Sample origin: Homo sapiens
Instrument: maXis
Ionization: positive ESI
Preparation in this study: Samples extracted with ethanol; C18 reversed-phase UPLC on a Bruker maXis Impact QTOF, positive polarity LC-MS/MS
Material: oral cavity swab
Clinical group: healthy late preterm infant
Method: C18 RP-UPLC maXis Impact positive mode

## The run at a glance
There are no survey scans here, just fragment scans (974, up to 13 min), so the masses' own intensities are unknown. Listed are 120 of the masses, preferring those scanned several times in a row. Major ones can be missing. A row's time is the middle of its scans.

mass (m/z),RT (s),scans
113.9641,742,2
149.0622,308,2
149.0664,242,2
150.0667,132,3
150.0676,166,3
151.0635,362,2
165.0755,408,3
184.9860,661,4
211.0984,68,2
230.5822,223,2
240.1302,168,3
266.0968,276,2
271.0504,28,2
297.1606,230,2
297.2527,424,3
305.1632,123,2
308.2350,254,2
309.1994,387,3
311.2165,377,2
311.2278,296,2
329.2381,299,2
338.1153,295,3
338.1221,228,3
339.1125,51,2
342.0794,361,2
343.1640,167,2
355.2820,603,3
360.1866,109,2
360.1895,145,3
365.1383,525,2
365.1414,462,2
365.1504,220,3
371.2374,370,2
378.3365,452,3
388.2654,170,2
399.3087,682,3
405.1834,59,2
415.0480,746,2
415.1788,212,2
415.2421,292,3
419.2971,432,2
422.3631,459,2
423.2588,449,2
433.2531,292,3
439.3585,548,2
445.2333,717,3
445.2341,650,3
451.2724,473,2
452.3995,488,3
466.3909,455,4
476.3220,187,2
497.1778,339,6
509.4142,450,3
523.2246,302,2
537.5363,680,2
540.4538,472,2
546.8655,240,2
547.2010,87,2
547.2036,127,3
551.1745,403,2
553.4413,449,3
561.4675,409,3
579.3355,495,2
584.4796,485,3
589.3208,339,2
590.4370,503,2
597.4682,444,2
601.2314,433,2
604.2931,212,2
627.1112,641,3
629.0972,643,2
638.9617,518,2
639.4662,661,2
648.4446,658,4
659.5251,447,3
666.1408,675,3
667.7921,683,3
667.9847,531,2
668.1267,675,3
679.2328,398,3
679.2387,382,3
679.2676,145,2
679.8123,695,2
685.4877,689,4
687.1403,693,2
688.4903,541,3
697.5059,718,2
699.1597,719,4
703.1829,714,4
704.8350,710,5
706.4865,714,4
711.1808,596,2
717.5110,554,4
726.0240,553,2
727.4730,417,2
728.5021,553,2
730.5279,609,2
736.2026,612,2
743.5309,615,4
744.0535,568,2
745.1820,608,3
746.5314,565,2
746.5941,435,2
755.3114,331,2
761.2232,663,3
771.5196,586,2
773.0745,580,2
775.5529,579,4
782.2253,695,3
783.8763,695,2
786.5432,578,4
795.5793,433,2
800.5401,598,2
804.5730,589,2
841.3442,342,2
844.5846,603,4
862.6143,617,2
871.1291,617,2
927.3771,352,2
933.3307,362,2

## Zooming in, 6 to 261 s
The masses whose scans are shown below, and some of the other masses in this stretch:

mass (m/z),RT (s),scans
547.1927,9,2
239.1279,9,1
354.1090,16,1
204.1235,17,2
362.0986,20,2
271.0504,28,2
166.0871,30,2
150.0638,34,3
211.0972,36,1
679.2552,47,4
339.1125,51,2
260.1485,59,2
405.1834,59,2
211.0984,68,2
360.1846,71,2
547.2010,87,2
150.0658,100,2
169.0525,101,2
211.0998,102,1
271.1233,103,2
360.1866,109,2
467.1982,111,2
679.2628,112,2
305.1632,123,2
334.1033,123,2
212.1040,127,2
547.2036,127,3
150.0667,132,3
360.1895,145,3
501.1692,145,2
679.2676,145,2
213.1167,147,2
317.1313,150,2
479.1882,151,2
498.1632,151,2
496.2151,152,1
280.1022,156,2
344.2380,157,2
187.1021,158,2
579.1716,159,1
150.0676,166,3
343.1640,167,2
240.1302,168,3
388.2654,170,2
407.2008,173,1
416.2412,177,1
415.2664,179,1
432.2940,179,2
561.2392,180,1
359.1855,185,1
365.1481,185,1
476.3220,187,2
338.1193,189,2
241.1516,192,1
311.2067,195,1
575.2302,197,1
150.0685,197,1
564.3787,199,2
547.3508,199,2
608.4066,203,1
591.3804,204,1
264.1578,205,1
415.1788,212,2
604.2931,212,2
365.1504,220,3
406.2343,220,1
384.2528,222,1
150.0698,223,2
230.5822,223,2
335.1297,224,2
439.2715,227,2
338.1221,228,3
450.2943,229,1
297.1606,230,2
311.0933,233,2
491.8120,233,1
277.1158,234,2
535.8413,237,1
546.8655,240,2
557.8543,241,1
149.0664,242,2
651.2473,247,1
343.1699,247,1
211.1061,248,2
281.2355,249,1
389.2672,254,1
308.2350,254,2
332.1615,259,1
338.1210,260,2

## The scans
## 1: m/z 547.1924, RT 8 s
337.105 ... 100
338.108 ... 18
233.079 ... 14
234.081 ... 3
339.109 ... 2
Ranked ion formulas (unconfirmed): C26H31N2O11+ 0.11.

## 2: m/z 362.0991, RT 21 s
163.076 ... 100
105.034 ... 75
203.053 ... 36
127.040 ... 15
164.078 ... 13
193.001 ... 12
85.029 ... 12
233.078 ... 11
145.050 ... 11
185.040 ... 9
Low-mass fragments fit 85.029 C4H5O2+. Ranked ion formulas (unconfirmed): C16H16N3O7+ 0.37.

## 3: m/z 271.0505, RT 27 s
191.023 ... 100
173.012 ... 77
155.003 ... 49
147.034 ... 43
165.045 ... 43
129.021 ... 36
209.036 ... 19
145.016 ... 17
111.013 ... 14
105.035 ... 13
Likely metal adduct ion.

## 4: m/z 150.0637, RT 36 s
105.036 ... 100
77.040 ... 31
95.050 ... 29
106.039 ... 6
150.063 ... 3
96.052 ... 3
The ion is C9H9O2+. What was isolated is the M+1 isotope of that ion.

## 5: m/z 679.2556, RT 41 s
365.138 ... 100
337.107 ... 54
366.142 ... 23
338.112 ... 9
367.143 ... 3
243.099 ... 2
Ranked ion formulas (unconfirmed): C33H43O15+ 0.20; C40H39O10+ 0.11.

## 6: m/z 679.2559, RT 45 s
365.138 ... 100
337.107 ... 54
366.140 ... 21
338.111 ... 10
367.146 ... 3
Ranked ion formulas (unconfirmed): C40H39O10+ 0.20.

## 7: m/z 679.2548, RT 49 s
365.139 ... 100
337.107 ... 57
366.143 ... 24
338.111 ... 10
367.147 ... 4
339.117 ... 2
Ranked ion formulas (unconfirmed): C33H43O15+ 0.12.

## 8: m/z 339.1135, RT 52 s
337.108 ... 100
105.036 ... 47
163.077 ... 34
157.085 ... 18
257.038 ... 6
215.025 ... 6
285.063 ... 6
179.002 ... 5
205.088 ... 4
[M+Na]+ of C18H18O5; best candidate, uncertain: Diethylene glycol dibenzoate, O=C(OCCOCCOC(=O)c1ccccc1)c1ccccc1. What was isolated is the M+2 isotope of that ion.

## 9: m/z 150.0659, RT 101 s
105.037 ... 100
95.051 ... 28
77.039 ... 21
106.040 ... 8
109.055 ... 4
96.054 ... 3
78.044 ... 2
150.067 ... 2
Likely formula C7H7N3O ([M+H]+, ion C7H8N3O+). Some main peaks are unassigned, so the spectrum may be mixed.

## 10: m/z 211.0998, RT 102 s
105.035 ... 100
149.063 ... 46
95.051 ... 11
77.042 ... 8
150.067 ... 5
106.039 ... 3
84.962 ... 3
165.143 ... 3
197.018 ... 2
Ranked ion formulas (unconfirmed): C8H19O4S+ 0.28.

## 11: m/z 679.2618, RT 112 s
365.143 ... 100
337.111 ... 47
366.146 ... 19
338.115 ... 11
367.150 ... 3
Ranked ion formulas (unconfirmed): C33H43O15+ 0.44.

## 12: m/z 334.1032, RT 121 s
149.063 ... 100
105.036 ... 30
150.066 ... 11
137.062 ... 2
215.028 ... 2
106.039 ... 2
Ranked ion formulas (unconfirmed): C16H17FN3O2S+ 0.15; C19H16N3OS+ 0.14.

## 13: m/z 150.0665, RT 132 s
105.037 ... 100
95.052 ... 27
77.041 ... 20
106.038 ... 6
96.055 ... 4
Likely formula C7H7N3O ([M+H]+, ion C7H8N3O+). Some main peaks are unassigned, so the spectrum may be mixed.

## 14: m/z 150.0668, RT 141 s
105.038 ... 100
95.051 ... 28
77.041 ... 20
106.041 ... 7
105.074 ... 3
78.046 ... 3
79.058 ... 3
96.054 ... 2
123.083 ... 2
Best ion formula, uncertain: C7H8N3O+. A better scan would help confirm this. Some main peaks are unassigned, so the spectrum may be mixed.

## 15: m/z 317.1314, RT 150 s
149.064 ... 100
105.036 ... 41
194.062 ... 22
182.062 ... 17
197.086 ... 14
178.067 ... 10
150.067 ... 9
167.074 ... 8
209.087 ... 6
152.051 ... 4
Best ion formula, uncertain: C18H19O5+. What was isolated is the M+2 isotope of that ion.

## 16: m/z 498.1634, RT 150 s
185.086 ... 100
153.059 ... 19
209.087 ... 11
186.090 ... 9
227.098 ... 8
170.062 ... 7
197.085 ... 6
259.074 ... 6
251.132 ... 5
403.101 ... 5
Ranked ion formulas (unconfirmed): C22H28NO12+ 0.23.

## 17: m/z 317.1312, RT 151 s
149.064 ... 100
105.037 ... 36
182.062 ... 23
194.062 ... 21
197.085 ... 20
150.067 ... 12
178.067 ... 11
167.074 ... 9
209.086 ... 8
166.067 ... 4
Best ion formula, uncertain: C18H19O5+. What was isolated is the M+2 isotope of that ion.

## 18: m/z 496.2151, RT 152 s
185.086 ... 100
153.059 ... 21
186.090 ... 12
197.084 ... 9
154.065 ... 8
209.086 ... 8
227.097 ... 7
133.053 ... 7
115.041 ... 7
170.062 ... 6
Ranked ion formulas (unconfirmed): C28H34NO5S+ 0.20.

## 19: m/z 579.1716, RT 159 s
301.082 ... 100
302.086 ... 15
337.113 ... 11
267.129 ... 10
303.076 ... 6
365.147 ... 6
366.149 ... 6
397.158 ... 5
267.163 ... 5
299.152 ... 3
Ranked ion formulas (unconfirmed): C31H33O7P2+ 0.13.

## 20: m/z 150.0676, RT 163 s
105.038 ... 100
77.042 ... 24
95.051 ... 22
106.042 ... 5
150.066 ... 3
Best ion formula, uncertain: C7H8N3O+. A better scan would help confirm this. Some main peaks are unassigned, so the spectrum may be mixed.

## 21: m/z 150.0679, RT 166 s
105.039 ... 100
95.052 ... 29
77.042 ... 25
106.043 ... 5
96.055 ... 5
Best ion formula, uncertain: C7H8N3O+. A better scan would help confirm this. Some main peaks are unassigned, so the spectrum may be mixed.

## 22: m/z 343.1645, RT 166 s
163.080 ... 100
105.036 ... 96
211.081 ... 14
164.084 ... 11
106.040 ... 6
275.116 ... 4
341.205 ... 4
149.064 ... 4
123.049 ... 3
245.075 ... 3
Best ion formula, uncertain: C19H23N2O4+. This ion alone may not settle the call. Some main peaks are unassigned, so the spectrum may be mixed.

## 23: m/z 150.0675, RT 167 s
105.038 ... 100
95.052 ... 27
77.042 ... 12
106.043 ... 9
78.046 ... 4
Likely formula C7H7N3O ([M+H]+, ion C7H8N3O+). Some main peaks are unassigned, so the spectrum may be mixed.

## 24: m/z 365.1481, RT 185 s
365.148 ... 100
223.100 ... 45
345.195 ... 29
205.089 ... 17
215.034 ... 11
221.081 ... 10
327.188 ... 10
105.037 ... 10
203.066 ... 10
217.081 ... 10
Best ion formula, uncertain: C19H22N2NaO4+. This ion alone may not settle the call.

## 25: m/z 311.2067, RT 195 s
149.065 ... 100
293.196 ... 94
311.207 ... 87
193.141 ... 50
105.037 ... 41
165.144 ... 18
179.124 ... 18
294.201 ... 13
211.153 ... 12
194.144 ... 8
Precursor loses H2O to 293.196. Best ion formula, uncertain: C15H27N4O3+. This ion alone may not settle the call.

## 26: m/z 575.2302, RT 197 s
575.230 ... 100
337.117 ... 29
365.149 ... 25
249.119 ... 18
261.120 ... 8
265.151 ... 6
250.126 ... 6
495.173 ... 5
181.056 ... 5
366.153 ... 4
Likely formula C31H36O9 ([M+Na]+, ion C31H36NaO9+). A better scan would help confirm this.

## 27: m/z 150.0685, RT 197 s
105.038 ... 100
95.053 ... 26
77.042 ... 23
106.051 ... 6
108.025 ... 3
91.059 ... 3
Ranked ion formulas (unconfirmed): C4H12N3OS+ 0.09.

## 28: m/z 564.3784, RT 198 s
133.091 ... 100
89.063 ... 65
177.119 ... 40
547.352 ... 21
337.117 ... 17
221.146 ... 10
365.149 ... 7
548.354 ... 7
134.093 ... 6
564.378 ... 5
Precursor loses NH3 to 547.352. Best ion formula, uncertain: C28H54NO10+. This spectrum alone may not be enough to confirm it. Some main peaks are unassigned, so the spectrum may be mixed.

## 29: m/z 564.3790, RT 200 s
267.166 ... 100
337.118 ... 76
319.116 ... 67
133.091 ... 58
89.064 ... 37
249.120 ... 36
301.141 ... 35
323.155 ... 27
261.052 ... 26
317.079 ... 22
Best ion formula, uncertain: C28H54NO10+. This spectrum alone may not be enough to confirm it.

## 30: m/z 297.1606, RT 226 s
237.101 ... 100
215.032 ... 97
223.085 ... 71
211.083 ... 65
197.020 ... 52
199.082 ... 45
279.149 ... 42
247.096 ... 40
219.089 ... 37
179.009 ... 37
Precursor loses H2O to 279.149. Likely formula C18H20N2O2 ([M+H]+, ion C18H21N2O2+). Some main peaks are unassigned, so the spectrum may be mixed.

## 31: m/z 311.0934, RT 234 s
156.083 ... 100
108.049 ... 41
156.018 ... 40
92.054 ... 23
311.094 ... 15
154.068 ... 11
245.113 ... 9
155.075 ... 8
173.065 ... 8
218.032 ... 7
No confident match or formula.

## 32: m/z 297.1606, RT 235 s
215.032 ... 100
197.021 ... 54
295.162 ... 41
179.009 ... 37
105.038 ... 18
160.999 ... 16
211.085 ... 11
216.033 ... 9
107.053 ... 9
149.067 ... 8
Best ion formula, uncertain: C18H21N2O2+. A better scan would help confirm this. Some main peaks are unassigned, so the spectrum may be mixed.

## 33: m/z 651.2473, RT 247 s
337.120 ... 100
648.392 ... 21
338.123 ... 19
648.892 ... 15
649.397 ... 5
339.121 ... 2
Best ion formula, uncertain: C32H46Cl2NaO8+. This ion alone may not settle the call.

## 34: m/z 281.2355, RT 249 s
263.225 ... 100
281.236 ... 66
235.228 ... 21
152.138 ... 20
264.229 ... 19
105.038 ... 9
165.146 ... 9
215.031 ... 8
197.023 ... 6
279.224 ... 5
Precursor loses H2O to 263.225. Ranked ion formulas (unconfirmed): C15H29N4O+ 0.22.

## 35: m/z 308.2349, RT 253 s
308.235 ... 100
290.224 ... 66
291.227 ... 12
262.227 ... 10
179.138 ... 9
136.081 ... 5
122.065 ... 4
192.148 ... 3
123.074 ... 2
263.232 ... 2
Precursor loses H2O to 290.224, CH2O2 to 262.227. Ranked ion formulas (unconfirmed): C17H30N3O2+ 0.43.

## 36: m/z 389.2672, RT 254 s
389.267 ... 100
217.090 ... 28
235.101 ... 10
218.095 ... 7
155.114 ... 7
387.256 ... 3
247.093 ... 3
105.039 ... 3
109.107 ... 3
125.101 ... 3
Best ion formula, uncertain: C24H37O4+. A better scan would help confirm this.

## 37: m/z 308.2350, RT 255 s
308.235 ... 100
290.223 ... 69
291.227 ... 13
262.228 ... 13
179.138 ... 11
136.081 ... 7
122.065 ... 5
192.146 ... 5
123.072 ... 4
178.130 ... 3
Precursor loses H2O to 290.223, CH2O2 to 262.228. Ranked ion formulas (unconfirmed): C17H30N3O2+ 0.25.

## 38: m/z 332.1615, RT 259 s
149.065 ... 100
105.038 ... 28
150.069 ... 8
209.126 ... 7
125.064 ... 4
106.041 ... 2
Best ion formula, uncertain: C17H22N3O4+. This ion alone may not settle the call. Some main peaks are unassigned, so the spectrum may be mixed.

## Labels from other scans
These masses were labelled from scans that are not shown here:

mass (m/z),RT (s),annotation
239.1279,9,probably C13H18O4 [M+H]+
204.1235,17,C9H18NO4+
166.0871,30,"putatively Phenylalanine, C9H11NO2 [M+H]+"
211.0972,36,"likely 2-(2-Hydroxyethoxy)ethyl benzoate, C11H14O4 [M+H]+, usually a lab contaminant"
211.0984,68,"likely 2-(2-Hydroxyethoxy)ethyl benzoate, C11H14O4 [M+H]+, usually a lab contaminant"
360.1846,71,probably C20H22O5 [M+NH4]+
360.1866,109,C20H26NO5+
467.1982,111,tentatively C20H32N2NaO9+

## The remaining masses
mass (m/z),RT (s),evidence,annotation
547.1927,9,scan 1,no label
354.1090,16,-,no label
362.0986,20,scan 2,no label
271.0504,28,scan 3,probably a metal adduct ion
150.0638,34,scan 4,perhaps an isotope peak of C9H9O2+
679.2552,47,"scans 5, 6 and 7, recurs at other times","no label (perhaps background, or a peak's tail)"
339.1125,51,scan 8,perhaps an isotope peak of C18H18NaO5+
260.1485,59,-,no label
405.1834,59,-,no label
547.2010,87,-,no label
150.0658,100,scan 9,probably C7H7N3O [M+H]+ (the spectrum may be mixed)
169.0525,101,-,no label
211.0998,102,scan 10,no label
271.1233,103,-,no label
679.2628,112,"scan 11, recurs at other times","no label (perhaps background, or a peak's tail)"
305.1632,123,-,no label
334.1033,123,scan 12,no label
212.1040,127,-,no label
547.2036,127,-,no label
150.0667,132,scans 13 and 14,probably C7H7N3O [M+H]+ (the spectrum may be mixed)
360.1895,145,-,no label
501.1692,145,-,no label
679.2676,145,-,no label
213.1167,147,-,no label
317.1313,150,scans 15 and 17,perhaps an isotope peak of C18H19O5+
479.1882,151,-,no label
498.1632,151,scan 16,no label
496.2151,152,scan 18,no label
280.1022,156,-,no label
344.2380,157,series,"probably an ethoxylated polymer, in a series 44.026 Da apart in neutral mass"
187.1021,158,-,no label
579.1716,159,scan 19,no label
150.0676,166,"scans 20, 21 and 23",probably C7H7N3O [M+H]+ (the spectrum may be mixed)
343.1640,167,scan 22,tentatively C19H23N2O4+ (the spectrum may be mixed)
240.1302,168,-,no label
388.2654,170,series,"probably an ethoxylated polymer, in a series 44.026 Da apart in neutral mass"
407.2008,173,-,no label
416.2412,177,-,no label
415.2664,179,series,"probably an ethoxylated polymer, in a series 44.026 Da apart in neutral mass"
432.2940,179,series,"probably an ethoxylated polymer, in a series 44.026 Da apart in neutral mass"
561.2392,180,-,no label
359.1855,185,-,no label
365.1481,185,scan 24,tentatively C19H22N2NaO4+
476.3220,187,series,"probably an ethoxylated polymer, in a series 44.026 Da apart in neutral mass"
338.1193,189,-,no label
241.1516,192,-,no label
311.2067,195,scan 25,tentatively C15H27N4O3+
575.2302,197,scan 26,probably C31H36O9 [M+Na]+
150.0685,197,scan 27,no label
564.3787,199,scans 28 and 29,"tentatively C28H54NO10+ (the spectrum may be mixed), in a PEG-type series, so probably a contaminant"
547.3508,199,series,"probably an ethoxylated polymer, in a series 44.026 Da apart in neutral mass"
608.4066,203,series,"probably an ethoxylated polymer, in a series 44.026 Da apart in neutral mass"
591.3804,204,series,"probably an ethoxylated polymer, in a series 44.026 Da apart in neutral mass"
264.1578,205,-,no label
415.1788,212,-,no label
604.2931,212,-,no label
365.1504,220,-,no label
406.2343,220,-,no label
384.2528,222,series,"probably an ethoxylated polymer, in a series 44.026 Da apart in neutral mass"
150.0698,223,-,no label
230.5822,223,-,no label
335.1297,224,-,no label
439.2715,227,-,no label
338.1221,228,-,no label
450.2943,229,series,"probably an ethoxylated polymer, in a series 44.026 Da apart in neutral mass"
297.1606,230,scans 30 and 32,probably C18H20N2O2 [M+H]+ (the spectrum may be mixed)
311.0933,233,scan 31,no label
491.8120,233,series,"probably an ethoxylated polymer, in a series 44.026 Da apart in neutral mass"
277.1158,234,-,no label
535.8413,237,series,"probably an ethoxylated polymer, in a series 44.026 Da apart in neutral mass"
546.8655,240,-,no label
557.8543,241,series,"probably an ethoxylated polymer, in a series 44.026 Da apart in neutral mass"
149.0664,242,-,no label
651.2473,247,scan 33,tentatively C32H46Cl2NaO8+
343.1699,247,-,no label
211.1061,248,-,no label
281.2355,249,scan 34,no label
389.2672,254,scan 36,tentatively C24H37O4+
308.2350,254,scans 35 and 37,no label
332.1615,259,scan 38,tentatively C17H22N3O4+ (the spectrum may be mixed)
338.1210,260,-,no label